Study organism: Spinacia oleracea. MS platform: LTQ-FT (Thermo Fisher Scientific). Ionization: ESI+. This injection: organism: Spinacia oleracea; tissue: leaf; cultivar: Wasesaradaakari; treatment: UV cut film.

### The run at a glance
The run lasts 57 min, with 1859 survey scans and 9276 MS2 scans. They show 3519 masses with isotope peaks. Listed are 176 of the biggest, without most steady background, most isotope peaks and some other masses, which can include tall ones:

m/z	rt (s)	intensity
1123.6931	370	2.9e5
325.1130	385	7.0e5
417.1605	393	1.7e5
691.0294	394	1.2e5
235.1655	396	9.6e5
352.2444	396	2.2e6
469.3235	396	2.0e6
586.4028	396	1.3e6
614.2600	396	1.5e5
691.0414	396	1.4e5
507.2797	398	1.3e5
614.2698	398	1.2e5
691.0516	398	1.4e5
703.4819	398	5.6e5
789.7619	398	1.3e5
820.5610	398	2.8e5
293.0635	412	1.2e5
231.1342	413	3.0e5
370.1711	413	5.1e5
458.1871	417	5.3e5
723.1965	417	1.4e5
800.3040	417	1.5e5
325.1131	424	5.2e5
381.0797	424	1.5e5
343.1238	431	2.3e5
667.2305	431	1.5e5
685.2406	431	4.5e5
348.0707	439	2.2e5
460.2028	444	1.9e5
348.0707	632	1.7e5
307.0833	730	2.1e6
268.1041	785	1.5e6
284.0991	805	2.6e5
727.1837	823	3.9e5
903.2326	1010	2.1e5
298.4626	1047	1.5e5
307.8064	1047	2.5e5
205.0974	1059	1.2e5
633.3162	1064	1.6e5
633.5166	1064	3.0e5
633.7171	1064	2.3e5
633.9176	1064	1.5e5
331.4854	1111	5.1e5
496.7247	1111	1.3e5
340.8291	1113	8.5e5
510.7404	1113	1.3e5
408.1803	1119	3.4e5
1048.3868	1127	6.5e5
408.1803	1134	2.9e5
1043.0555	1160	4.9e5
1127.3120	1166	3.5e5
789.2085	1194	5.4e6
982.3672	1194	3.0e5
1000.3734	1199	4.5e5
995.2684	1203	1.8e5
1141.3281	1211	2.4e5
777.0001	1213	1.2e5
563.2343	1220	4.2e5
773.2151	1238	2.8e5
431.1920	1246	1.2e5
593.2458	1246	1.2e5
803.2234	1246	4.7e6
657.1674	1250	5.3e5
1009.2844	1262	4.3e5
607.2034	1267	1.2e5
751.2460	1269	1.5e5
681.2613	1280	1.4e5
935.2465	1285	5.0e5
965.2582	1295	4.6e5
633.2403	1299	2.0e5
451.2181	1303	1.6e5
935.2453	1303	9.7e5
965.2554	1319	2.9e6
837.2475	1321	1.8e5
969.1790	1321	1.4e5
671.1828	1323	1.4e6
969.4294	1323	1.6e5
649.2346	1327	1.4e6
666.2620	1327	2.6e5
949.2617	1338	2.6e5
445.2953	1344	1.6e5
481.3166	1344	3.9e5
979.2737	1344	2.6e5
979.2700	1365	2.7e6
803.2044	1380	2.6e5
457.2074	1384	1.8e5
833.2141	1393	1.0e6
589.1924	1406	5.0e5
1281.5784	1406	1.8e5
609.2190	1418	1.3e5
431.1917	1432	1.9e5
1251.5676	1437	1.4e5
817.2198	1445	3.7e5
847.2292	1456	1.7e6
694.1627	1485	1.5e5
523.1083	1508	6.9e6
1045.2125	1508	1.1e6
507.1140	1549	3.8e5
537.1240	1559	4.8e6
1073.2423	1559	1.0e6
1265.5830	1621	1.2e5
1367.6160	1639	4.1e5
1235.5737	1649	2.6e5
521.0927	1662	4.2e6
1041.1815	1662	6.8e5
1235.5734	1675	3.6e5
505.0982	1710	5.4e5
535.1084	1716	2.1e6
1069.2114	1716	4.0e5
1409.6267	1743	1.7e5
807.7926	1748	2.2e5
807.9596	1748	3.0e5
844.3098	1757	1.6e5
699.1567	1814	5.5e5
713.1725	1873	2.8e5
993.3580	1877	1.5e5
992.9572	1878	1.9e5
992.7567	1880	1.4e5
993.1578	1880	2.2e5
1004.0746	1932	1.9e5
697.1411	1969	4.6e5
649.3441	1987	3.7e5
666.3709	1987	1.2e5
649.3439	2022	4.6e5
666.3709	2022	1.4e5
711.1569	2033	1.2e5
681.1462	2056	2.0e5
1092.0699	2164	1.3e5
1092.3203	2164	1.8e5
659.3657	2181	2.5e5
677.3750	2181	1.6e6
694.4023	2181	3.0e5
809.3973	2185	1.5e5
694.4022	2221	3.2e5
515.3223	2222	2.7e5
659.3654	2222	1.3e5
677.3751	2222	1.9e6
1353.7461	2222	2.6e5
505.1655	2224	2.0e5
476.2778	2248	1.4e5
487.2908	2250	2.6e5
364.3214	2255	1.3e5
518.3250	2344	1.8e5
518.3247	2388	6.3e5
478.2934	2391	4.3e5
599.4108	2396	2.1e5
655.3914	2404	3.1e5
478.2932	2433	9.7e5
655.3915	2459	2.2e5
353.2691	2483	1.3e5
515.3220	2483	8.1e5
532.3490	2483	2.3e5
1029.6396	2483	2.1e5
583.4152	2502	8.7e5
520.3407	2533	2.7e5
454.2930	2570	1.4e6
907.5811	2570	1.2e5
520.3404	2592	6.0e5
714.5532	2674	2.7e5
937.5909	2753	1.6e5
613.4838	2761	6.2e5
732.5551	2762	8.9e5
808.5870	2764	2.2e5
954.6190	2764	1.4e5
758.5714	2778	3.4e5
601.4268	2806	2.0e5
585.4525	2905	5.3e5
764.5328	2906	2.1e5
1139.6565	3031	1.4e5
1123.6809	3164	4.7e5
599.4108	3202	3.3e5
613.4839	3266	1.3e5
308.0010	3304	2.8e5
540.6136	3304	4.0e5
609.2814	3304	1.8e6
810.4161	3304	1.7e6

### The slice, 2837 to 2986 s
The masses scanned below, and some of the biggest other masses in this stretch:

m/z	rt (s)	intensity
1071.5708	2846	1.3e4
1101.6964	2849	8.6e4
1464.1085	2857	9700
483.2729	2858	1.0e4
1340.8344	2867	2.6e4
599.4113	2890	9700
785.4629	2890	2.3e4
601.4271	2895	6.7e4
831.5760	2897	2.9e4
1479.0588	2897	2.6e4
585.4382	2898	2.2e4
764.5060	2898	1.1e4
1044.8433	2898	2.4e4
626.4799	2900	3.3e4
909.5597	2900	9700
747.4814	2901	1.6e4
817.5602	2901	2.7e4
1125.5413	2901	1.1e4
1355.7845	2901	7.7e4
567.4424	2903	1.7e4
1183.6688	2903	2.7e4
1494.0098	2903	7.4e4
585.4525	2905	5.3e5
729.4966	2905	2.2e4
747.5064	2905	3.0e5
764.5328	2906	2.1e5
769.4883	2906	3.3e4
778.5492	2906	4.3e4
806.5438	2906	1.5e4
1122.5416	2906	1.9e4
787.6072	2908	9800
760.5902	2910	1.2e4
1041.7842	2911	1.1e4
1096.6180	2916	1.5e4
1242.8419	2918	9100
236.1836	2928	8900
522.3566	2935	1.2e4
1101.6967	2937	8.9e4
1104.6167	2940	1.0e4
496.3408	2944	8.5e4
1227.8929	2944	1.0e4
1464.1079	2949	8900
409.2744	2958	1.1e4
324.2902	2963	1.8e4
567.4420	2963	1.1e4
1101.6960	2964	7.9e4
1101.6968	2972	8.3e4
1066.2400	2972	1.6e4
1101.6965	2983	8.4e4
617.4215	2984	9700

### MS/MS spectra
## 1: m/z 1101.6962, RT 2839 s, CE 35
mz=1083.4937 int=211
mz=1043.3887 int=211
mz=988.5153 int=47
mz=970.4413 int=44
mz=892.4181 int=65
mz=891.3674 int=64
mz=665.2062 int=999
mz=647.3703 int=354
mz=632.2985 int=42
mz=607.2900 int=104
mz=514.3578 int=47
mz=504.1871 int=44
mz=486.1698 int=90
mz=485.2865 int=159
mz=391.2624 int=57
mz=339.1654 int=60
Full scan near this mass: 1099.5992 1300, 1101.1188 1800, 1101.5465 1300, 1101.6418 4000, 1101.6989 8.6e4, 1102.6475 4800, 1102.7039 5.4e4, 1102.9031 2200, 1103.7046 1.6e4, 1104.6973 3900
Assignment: [M+H]+ of C60H92N8O11; a weak lead is Aureobasidin A, CCC(C)C1NC(=O)C2CCCN2C(=O)C(Cc2ccccc2)N(C)C(=O)C(Cc2ccccc2)NC(=O)C(C(C)C)N(C)C(=O)C(C(C)CC)OC(=O)C(C(C)(C)O)N(C)C(=O)C(CC(C)C)NC(=O)C(C(C)C)N(C)C1=O or something close to it.

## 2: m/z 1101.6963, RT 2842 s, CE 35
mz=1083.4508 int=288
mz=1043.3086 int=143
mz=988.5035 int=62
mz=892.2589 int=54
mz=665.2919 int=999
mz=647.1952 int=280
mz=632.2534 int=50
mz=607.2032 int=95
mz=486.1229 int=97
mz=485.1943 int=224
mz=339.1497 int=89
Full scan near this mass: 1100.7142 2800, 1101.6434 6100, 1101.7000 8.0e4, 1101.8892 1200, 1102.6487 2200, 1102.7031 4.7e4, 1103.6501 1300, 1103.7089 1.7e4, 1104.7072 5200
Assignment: [M+H]+ of C60H92N8O11; a weak lead is Aureobasidin A, CCC(C)C1NC(=O)C2CCCN2C(=O)C(Cc2ccccc2)N(C)C(=O)C(Cc2ccccc2)NC(=O)C(C(C)C)N(C)C(=O)C(C(C)CC)OC(=O)C(C(C)(C)O)N(C)C(=O)C(CC(C)C)NC(=O)C(C(C)C)N(C)C1=O or something close to it. A better scan would help confirm this.
Peak formulas, by exact mass:
- 647.1952 = C32H31N4O11+
- 607.2032 = C30H31N4O10+

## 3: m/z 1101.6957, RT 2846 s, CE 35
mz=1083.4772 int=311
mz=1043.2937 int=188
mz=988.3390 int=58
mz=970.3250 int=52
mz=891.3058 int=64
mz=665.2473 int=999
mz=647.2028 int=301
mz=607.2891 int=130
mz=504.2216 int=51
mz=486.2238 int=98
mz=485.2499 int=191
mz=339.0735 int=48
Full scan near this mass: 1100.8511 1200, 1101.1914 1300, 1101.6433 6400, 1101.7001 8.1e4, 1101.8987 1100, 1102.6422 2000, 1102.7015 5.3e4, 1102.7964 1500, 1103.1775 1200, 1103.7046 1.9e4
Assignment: [M+H]+ of C60H92N8O11; a weak lead is Aureobasidin A, CCC(C)C1NC(=O)C2CCCN2C(=O)C(Cc2ccccc2)N(C)C(=O)C(Cc2ccccc2)NC(=O)C(C(C)C)N(C)C(=O)C(C(C)CC)OC(=O)C(C(C)(C)O)N(C)C(=O)C(CC(C)C)NC(=O)C(C(C)C)N(C)C1=O or something close to it. A better scan would help confirm this.
Peak formulas, by exact mass:
- 665.2473 = C33H37N4O11+
- 647.2028 = C32H31N4O11+

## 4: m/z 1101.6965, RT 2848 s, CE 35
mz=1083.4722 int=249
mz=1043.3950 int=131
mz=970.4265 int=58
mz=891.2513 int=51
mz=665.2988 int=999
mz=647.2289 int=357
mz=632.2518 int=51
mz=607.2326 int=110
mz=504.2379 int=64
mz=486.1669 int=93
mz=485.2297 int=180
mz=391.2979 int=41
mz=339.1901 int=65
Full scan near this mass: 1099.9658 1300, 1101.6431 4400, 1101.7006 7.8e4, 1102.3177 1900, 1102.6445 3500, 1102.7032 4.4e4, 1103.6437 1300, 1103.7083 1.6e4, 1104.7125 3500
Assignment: [M+H]+ of C60H92N8O11; a weak lead is Aureobasidin A, CCC(C)C1NC(=O)C2CCCN2C(=O)C(Cc2ccccc2)N(C)C(=O)C(Cc2ccccc2)NC(=O)C(C(C)C)N(C)C(=O)C(C(C)CC)OC(=O)C(C(C)(C)O)N(C)C(=O)C(CC(C)C)NC(=O)C(C(C)C)N(C)C1=O or something close to it. A better scan would help confirm this.

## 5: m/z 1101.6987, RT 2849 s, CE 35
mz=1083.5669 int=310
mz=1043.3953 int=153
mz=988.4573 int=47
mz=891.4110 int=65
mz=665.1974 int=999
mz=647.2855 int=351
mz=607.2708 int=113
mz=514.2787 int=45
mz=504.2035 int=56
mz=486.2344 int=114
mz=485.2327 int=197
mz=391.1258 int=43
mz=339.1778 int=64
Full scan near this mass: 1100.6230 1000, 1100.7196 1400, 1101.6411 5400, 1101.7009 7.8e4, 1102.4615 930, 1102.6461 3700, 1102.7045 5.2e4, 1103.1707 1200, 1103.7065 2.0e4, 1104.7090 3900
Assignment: [M+H]+ of C60H92N8O11; a weak lead is Aureobasidin A, CCC(C)C1NC(=O)C2CCCN2C(=O)C(Cc2ccccc2)N(C)C(=O)C(Cc2ccccc2)NC(=O)C(C(C)C)N(C)C(=O)C(C(C)CC)OC(=O)C(C(C)(C)O)N(C)C(=O)C(CC(C)C)NC(=O)C(C(C)C)N(C)C1=O or something close to it.
Peak formulas, by exact mass:
- 665.1974 = C29H29N8O11+

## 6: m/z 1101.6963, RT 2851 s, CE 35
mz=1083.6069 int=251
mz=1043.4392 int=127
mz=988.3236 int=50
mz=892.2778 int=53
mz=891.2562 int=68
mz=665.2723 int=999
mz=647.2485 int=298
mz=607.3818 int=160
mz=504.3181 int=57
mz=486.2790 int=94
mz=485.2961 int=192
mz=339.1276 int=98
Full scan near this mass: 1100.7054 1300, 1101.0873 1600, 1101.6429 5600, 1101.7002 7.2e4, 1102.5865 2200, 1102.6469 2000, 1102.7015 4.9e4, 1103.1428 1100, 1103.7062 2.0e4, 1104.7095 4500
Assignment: [M+H]+ of C60H92N8O11; a weak lead is Aureobasidin A, CCC(C)C1NC(=O)C2CCCN2C(=O)C(Cc2ccccc2)N(C)C(=O)C(Cc2ccccc2)NC(=O)C(C(C)C)N(C)C(=O)C(C(C)CC)OC(=O)C(C(C)(C)O)N(C)C(=O)C(CC(C)C)NC(=O)C(C(C)C)N(C)C1=O or something close to it. A better scan would help confirm this.

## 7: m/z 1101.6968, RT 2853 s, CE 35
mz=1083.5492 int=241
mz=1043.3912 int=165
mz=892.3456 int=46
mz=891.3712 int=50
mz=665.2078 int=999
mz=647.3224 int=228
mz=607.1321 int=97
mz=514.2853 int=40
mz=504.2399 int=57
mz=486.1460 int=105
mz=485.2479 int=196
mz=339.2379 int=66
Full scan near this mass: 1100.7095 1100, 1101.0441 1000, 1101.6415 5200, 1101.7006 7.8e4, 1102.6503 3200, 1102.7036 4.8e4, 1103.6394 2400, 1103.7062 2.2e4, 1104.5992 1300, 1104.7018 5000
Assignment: [M+H]+ of C60H92N8O11; a weak lead is Aureobasidin A, CCC(C)C1NC(=O)C2CCCN2C(=O)C(Cc2ccccc2)N(C)C(=O)C(Cc2ccccc2)NC(=O)C(C(C)C)N(C)C(=O)C(C(C)CC)OC(=O)C(C(C)(C)O)N(C)C(=O)C(CC(C)C)NC(=O)C(C(C)C)N(C)C1=O or something close to it.

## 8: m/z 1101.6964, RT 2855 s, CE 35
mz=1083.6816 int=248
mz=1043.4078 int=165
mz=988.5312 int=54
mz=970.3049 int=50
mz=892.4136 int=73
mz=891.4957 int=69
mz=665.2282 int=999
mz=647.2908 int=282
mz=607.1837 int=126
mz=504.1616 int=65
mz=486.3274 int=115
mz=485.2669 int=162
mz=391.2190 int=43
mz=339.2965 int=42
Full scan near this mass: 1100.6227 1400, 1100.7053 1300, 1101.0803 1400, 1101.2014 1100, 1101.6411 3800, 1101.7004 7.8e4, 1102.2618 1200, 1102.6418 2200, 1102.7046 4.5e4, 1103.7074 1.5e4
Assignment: [M+H]+ of C60H92N8O11; a weak lead is Aureobasidin A, CCC(C)C1NC(=O)C2CCCN2C(=O)C(Cc2ccccc2)N(C)C(=O)C(Cc2ccccc2)NC(=O)C(C(C)C)N(C)C(=O)C(C(C)CC)OC(=O)C(C(C)(C)O)N(C)C(=O)C(CC(C)C)NC(=O)C(C(C)C)N(C)C1=O or something close to it. A better scan would help confirm this.
Peak formulas, by exact mass:
- 1083.6816 = C60H91N8O10+ loss of H2O
- 891.4957 = C46H67N8O10+
- 665.2282 = C30H33N8O10+
- 339.2965 = C16H35N8+

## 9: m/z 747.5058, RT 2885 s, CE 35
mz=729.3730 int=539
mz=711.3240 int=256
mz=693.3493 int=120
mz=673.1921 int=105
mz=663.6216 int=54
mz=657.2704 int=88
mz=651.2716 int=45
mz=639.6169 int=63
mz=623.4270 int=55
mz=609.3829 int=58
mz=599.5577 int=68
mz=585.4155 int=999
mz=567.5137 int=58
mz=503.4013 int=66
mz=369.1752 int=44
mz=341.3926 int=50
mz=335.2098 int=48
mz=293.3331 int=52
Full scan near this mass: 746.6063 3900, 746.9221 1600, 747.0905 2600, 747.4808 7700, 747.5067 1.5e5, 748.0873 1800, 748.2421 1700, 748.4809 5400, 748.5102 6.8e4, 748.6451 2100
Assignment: Ion formula probably C43H71O10+. Much of the strong signal is not assigned to this ion.

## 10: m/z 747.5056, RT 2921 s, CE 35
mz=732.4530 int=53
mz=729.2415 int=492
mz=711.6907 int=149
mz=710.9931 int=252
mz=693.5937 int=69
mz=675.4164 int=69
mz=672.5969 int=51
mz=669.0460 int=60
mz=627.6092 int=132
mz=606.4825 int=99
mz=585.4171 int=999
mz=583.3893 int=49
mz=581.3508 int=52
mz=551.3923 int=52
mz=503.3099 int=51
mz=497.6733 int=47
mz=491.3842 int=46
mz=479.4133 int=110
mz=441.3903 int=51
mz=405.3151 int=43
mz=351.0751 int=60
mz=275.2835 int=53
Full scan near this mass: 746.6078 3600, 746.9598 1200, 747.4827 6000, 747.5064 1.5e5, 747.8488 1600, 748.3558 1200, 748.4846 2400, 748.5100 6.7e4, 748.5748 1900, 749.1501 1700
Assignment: Ion formula probably C43H71O10+.
Peak formulas, by exact mass:
- 675.4164 = C38H59O10+ loss of C5H12
- 585.4171 = C36H57O6+
- 583.3893 = C32H55O9+
- 551.3923 = C32H55O7+
- 491.3842 = C34H51O2+
- 479.4133 = C30H55O4+
- 441.3903 = C27H53O4+
- 405.3151 = C29H41O+

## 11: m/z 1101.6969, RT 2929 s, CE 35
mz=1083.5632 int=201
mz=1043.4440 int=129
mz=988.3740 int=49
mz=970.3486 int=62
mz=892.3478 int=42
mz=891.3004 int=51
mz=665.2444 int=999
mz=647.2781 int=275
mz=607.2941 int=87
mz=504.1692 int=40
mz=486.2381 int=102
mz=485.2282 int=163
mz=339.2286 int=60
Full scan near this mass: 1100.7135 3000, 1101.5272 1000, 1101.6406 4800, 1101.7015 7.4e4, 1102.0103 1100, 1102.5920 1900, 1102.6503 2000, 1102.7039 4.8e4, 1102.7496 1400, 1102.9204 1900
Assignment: [M+H]+ of C60H92N8O11; a weak lead is Aureobasidin A, CCC(C)C1NC(=O)C2CCCN2C(=O)C(Cc2ccccc2)N(C)C(=O)C(Cc2ccccc2)NC(=O)C(C(C)C)N(C)C(=O)C(C(C)CC)OC(=O)C(C(C)(C)O)N(C)C(=O)C(CC(C)C)NC(=O)C(C(C)C)N(C)C1=O or something close to it.
Peak formulas, by exact mass:
- 665.2444 = C33H37N4O11+

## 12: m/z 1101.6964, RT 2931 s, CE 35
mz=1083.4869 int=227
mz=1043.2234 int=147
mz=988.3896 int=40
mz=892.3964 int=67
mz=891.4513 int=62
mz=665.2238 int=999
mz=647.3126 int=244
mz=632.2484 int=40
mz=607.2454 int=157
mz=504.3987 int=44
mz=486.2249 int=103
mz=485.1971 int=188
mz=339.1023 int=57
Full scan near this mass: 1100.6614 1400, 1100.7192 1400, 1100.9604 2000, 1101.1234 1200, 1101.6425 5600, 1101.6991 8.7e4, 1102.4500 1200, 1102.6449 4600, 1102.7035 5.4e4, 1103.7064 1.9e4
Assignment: [M+H]+ of C60H92N8O11; a weak lead is Aureobasidin A, CCC(C)C1NC(=O)C2CCCN2C(=O)C(Cc2ccccc2)N(C)C(=O)C(Cc2ccccc2)NC(=O)C(C(C)C)N(C)C(=O)C(C(C)CC)OC(=O)C(C(C)(C)O)N(C)C(=O)C(CC(C)C)NC(=O)C(C(C)C)N(C)C1=O or something close to it. A better scan would help confirm this.
Peak formulas, by exact mass:
- 665.2238 = C31H33N6O11+

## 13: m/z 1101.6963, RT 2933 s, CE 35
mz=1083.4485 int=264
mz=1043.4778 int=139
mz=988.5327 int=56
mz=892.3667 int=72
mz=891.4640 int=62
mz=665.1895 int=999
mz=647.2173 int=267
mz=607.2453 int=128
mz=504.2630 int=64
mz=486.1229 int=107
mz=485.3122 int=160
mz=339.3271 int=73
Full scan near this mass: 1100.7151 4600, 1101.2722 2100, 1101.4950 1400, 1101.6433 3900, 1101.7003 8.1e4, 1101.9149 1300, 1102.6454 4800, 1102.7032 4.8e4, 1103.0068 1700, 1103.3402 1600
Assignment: [M+H]+ of C60H92N8O11; a weak lead is Aureobasidin A, CCC(C)C1NC(=O)C2CCCN2C(=O)C(Cc2ccccc2)N(C)C(=O)C(Cc2ccccc2)NC(=O)C(C(C)C)N(C)C(=O)C(C(C)CC)OC(=O)C(C(C)(C)O)N(C)C(=O)C(CC(C)C)NC(=O)C(C(C)C)N(C)C1=O or something close to it. A better scan would help confirm this.
Peak formulas, by exact mass:
- 891.4640 = C45H63N8O11+
- 665.1895 = C29H29N8O11+
- 339.3271 = C22H43O2+

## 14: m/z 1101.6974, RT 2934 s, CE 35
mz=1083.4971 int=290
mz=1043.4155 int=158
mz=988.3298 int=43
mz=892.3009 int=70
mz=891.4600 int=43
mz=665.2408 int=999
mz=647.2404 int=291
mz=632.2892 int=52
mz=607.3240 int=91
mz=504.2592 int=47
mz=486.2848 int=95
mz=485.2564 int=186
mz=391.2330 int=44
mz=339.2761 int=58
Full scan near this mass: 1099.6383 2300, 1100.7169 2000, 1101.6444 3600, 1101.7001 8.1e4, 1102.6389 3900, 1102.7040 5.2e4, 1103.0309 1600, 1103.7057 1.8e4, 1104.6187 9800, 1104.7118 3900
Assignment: [M+H]+ of C60H92N8O11; a weak lead is Aureobasidin A, CCC(C)C1NC(=O)C2CCCN2C(=O)C(Cc2ccccc2)N(C)C(=O)C(Cc2ccccc2)NC(=O)C(C(C)C)N(C)C(=O)C(C(C)CC)OC(=O)C(C(C)(C)O)N(C)C(=O)C(CC(C)C)NC(=O)C(C(C)C)N(C)C1=O or something close to it.
Peak formulas, by exact mass:
- 891.4600 = C45H63N8O11+
- 665.2408 = C33H37N4O11+
- 339.2761 = C18H35N4O2+

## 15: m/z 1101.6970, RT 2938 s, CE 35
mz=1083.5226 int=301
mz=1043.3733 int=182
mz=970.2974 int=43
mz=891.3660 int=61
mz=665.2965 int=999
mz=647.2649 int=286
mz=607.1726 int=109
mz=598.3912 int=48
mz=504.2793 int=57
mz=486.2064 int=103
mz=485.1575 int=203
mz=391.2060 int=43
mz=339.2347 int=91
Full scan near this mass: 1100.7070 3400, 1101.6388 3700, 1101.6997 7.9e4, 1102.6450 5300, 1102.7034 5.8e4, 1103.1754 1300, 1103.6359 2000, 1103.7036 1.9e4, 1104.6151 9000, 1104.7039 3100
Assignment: [M+H]+ of C60H92N8O11; a weak lead is Aureobasidin A, CCC(C)C1NC(=O)C2CCCN2C(=O)C(Cc2ccccc2)N(C)C(=O)C(Cc2ccccc2)NC(=O)C(C(C)C)N(C)C(=O)C(C(C)CC)OC(=O)C(C(C)(C)O)N(C)C(=O)C(CC(C)C)NC(=O)C(C(C)C)N(C)C1=O or something close to it.

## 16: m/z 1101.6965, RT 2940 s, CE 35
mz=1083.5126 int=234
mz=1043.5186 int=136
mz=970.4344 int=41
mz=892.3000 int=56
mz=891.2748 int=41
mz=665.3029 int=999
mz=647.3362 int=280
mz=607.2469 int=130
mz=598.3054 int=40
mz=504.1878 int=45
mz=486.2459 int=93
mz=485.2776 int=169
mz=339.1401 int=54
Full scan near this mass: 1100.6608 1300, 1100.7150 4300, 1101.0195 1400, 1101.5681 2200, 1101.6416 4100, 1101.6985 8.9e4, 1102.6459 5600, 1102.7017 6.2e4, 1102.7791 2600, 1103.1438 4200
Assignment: [M+H]+ of C60H92N8O11; a weak lead is Aureobasidin A, CCC(C)C1NC(=O)C2CCCN2C(=O)C(Cc2ccccc2)N(C)C(=O)C(Cc2ccccc2)NC(=O)C(C(C)C)N(C)C(=O)C(C(C)CC)OC(=O)C(C(C)(C)O)N(C)C(=O)C(CC(C)C)NC(=O)C(C(C)C)N(C)C1=O or something close to it.
Structure candidates for C60H92N8O11 [M+H]+, most likely first:
- Aureobasidin A, CCC(C)C1NC(=O)C2CCCN2C(=O)C(Cc2ccccc2)N(C)C(=O)C(Cc2ccccc2)NC(=O)C(C(C)C)N(C)C(=O)C(C(C)CC)OC(=O)C(C(C)(C)O)N(C)C(=O)C(CC(C)C)NC(=O)C(C(C)C)N(C)C1=O 0.36
- CCC(C)C1OC(=O)C(C(C)(C)O)N(C)C(=O)C(CC(C)C)NC(=O)C(C(C)C)N(C)C(=O)C(CC(C)C)NC(=O)C2CCCN2C(=O)C(Cc2ccccc2)N(C)C(=O)C(Cc2ccccc2)NC(=O)C(C(C)C)N(C)C1=O 0.04
- none of these 0.60

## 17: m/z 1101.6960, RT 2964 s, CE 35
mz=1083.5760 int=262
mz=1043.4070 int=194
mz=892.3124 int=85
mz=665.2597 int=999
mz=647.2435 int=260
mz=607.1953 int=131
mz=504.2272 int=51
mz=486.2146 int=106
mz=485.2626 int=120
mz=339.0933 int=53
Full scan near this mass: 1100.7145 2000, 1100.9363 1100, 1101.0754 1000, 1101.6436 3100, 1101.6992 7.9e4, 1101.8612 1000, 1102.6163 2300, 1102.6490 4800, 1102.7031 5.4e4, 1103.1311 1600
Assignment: [M+H]+ of C60H92N8O11; a weak lead is Aureobasidin A, CCC(C)C1NC(=O)C2CCCN2C(=O)C(Cc2ccccc2)N(C)C(=O)C(Cc2ccccc2)NC(=O)C(C(C)C)N(C)C(=O)C(C(C)CC)OC(=O)C(C(C)(C)O)N(C)C(=O)C(CC(C)C)NC(=O)C(C(C)C)N(C)C1=O or something close to it.
Structure candidates for C60H92N8O11 [M+H]+, most likely first:
- Aureobasidin A, CCC(C)C1NC(=O)C2CCCN2C(=O)C(Cc2ccccc2)N(C)C(=O)C(Cc2ccccc2)NC(=O)C(C(C)C)N(C)C(=O)C(C(C)CC)OC(=O)C(C(C)(C)O)N(C)C(=O)C(CC(C)C)NC(=O)C(C(C)C)N(C)C1=O 0.32
- none of these 0.68
Peak formulas, by exact mass:
- 665.2597 = C32H37N6O10+

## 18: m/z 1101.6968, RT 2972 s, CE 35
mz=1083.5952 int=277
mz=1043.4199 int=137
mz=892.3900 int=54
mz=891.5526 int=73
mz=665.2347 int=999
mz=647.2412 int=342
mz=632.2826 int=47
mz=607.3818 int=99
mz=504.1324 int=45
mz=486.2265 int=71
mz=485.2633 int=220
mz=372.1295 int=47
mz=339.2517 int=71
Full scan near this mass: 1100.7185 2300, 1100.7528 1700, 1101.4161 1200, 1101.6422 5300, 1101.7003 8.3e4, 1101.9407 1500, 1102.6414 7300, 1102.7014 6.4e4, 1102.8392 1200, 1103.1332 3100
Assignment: [M+H]+ of C60H92N8O11; a weak lead is Aureobasidin A, CCC(C)C1NC(=O)C2CCCN2C(=O)C(Cc2ccccc2)N(C)C(=O)C(Cc2ccccc2)NC(=O)C(C(C)C)N(C)C(=O)C(C(C)CC)OC(=O)C(C(C)(C)O)N(C)C(=O)C(CC(C)C)NC(=O)C(C(C)C)N(C)C1=O or something close to it. A better scan would help confirm this.
Peak formulas, by exact mass:
- 665.2347 = C30H33N8O10+

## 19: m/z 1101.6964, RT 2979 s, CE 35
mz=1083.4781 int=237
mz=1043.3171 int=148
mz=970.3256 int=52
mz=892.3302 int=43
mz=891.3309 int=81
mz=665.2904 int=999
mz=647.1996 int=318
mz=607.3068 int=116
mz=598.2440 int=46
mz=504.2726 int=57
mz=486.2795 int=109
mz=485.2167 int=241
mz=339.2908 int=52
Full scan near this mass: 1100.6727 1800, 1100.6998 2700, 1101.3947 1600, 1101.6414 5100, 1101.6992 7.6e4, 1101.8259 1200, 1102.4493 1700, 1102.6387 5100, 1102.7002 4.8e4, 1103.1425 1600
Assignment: [M+H]+ of C60H92N8O11; a weak lead is Aureobasidin A, CCC(C)C1NC(=O)C2CCCN2C(=O)C(Cc2ccccc2)N(C)C(=O)C(Cc2ccccc2)NC(=O)C(C(C)C)N(C)C(=O)C(C(C)CC)OC(=O)C(C(C)(C)O)N(C)C(=O)C(CC(C)C)NC(=O)C(C(C)C)N(C)C1=O or something close to it. A better scan would help confirm this.
Peak formulas, by exact mass:
- 647.1996 = C32H31N4O11+
- 339.2908 = C21H39O3+

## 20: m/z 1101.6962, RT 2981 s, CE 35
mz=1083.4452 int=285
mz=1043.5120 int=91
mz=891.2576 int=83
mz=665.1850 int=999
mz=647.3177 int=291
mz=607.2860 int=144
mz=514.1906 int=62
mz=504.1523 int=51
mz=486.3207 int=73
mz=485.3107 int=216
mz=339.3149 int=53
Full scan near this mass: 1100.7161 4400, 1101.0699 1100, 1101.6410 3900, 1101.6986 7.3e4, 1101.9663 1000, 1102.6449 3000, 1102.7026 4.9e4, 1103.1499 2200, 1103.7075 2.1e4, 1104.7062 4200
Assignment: Ion formula probably C60H93N8O11+. A better scan would help confirm this. Much of the strong signal is not assigned to this ion.

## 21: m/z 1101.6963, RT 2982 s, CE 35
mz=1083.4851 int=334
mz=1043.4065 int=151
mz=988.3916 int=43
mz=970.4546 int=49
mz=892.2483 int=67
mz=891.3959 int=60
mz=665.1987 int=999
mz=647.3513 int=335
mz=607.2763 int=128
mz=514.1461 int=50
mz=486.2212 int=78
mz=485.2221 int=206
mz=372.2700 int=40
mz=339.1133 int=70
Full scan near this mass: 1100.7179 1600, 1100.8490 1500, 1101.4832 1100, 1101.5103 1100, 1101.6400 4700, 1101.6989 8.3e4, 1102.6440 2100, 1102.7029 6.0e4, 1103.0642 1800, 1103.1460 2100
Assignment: [M+H]+ of C60H92N8O11; a weak lead is Aureobasidin A, CCC(C)C1NC(=O)C2CCCN2C(=O)C(Cc2ccccc2)N(C)C(=O)C(Cc2ccccc2)NC(=O)C(C(C)C)N(C)C(=O)C(C(C)CC)OC(=O)C(C(C)(C)O)N(C)C(=O)C(CC(C)C)NC(=O)C(C(C)C)N(C)C1=O or something close to it. A better scan would help confirm this.
Peak formulas, by exact mass:
- 665.1987 = C29H29N8O11+

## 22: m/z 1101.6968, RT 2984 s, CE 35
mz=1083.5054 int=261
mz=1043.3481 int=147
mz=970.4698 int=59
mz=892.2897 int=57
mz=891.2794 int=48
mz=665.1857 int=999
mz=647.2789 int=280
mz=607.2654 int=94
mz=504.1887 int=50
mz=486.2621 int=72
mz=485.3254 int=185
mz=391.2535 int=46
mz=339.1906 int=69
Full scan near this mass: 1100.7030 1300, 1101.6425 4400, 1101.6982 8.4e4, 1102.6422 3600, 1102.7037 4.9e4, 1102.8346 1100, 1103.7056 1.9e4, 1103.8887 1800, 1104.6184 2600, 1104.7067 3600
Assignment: Ion formula probably C60H93N8O11+. A better scan would help confirm this. Much of the strong signal is not assigned to this ion.

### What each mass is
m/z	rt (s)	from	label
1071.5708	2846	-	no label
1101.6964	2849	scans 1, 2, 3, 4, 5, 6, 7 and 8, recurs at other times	tentatively Aureobasidin A or an isomer, C60H92N8O11 [M+H]+ (perhaps background, or a peak's tail)
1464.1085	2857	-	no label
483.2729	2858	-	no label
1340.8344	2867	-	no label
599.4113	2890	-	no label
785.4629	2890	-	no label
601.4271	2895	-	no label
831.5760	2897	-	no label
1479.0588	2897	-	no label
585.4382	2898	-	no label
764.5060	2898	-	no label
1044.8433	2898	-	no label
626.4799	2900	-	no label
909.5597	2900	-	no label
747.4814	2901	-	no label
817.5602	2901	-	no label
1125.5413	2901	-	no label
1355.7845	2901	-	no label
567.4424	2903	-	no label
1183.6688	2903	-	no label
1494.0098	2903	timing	probably [2M+H]+ of the molecule that gives 747.5064 (tentatively C43H70O10)
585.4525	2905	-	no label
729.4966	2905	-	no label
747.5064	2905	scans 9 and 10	tentatively C43H71O10+ (the spectrum may be mixed), which with 769.4883, 764.5328 and 1494.0098 fits [M+H]+ of C43H70O10
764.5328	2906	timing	probably [M+NH4]+ of the molecule that gives 747.5064 (tentatively C43H70O10)
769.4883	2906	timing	probably [M+Na]+ of the molecule that gives 747.5064 (tentatively C43H70O10)
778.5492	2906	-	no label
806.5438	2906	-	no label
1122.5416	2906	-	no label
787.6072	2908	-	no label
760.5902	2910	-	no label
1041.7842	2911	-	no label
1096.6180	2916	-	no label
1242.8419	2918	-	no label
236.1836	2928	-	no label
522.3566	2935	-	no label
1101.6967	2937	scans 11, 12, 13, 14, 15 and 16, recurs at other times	tentatively Aureobasidin A or an isomer, C60H92N8O11 [M+H]+ (perhaps background, or a peak's tail)
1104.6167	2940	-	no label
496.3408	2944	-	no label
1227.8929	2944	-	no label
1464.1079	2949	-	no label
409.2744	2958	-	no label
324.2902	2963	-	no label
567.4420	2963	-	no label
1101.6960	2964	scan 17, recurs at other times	tentatively Aureobasidin A or an isomer, C60H92N8O11 [M+H]+ (perhaps background, or a peak's tail)
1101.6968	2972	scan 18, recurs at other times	tentatively Aureobasidin A or an isomer, C60H92N8O11 [M+H]+ (perhaps background, or a peak's tail)
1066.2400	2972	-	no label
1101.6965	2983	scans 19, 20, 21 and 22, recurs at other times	tentatively Aureobasidin A or an isomer, C60H92N8O11 [M+H]+ (perhaps background, or a peak's tail)
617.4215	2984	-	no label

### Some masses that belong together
- At 2905 s, 4 masses probably come from one molecule, C43H70O10: 747.5064 [M+H]+, 769.4883 [M+Na]+, 764.5328 [M+NH4]+ and 1494.0098 [2M+H]+.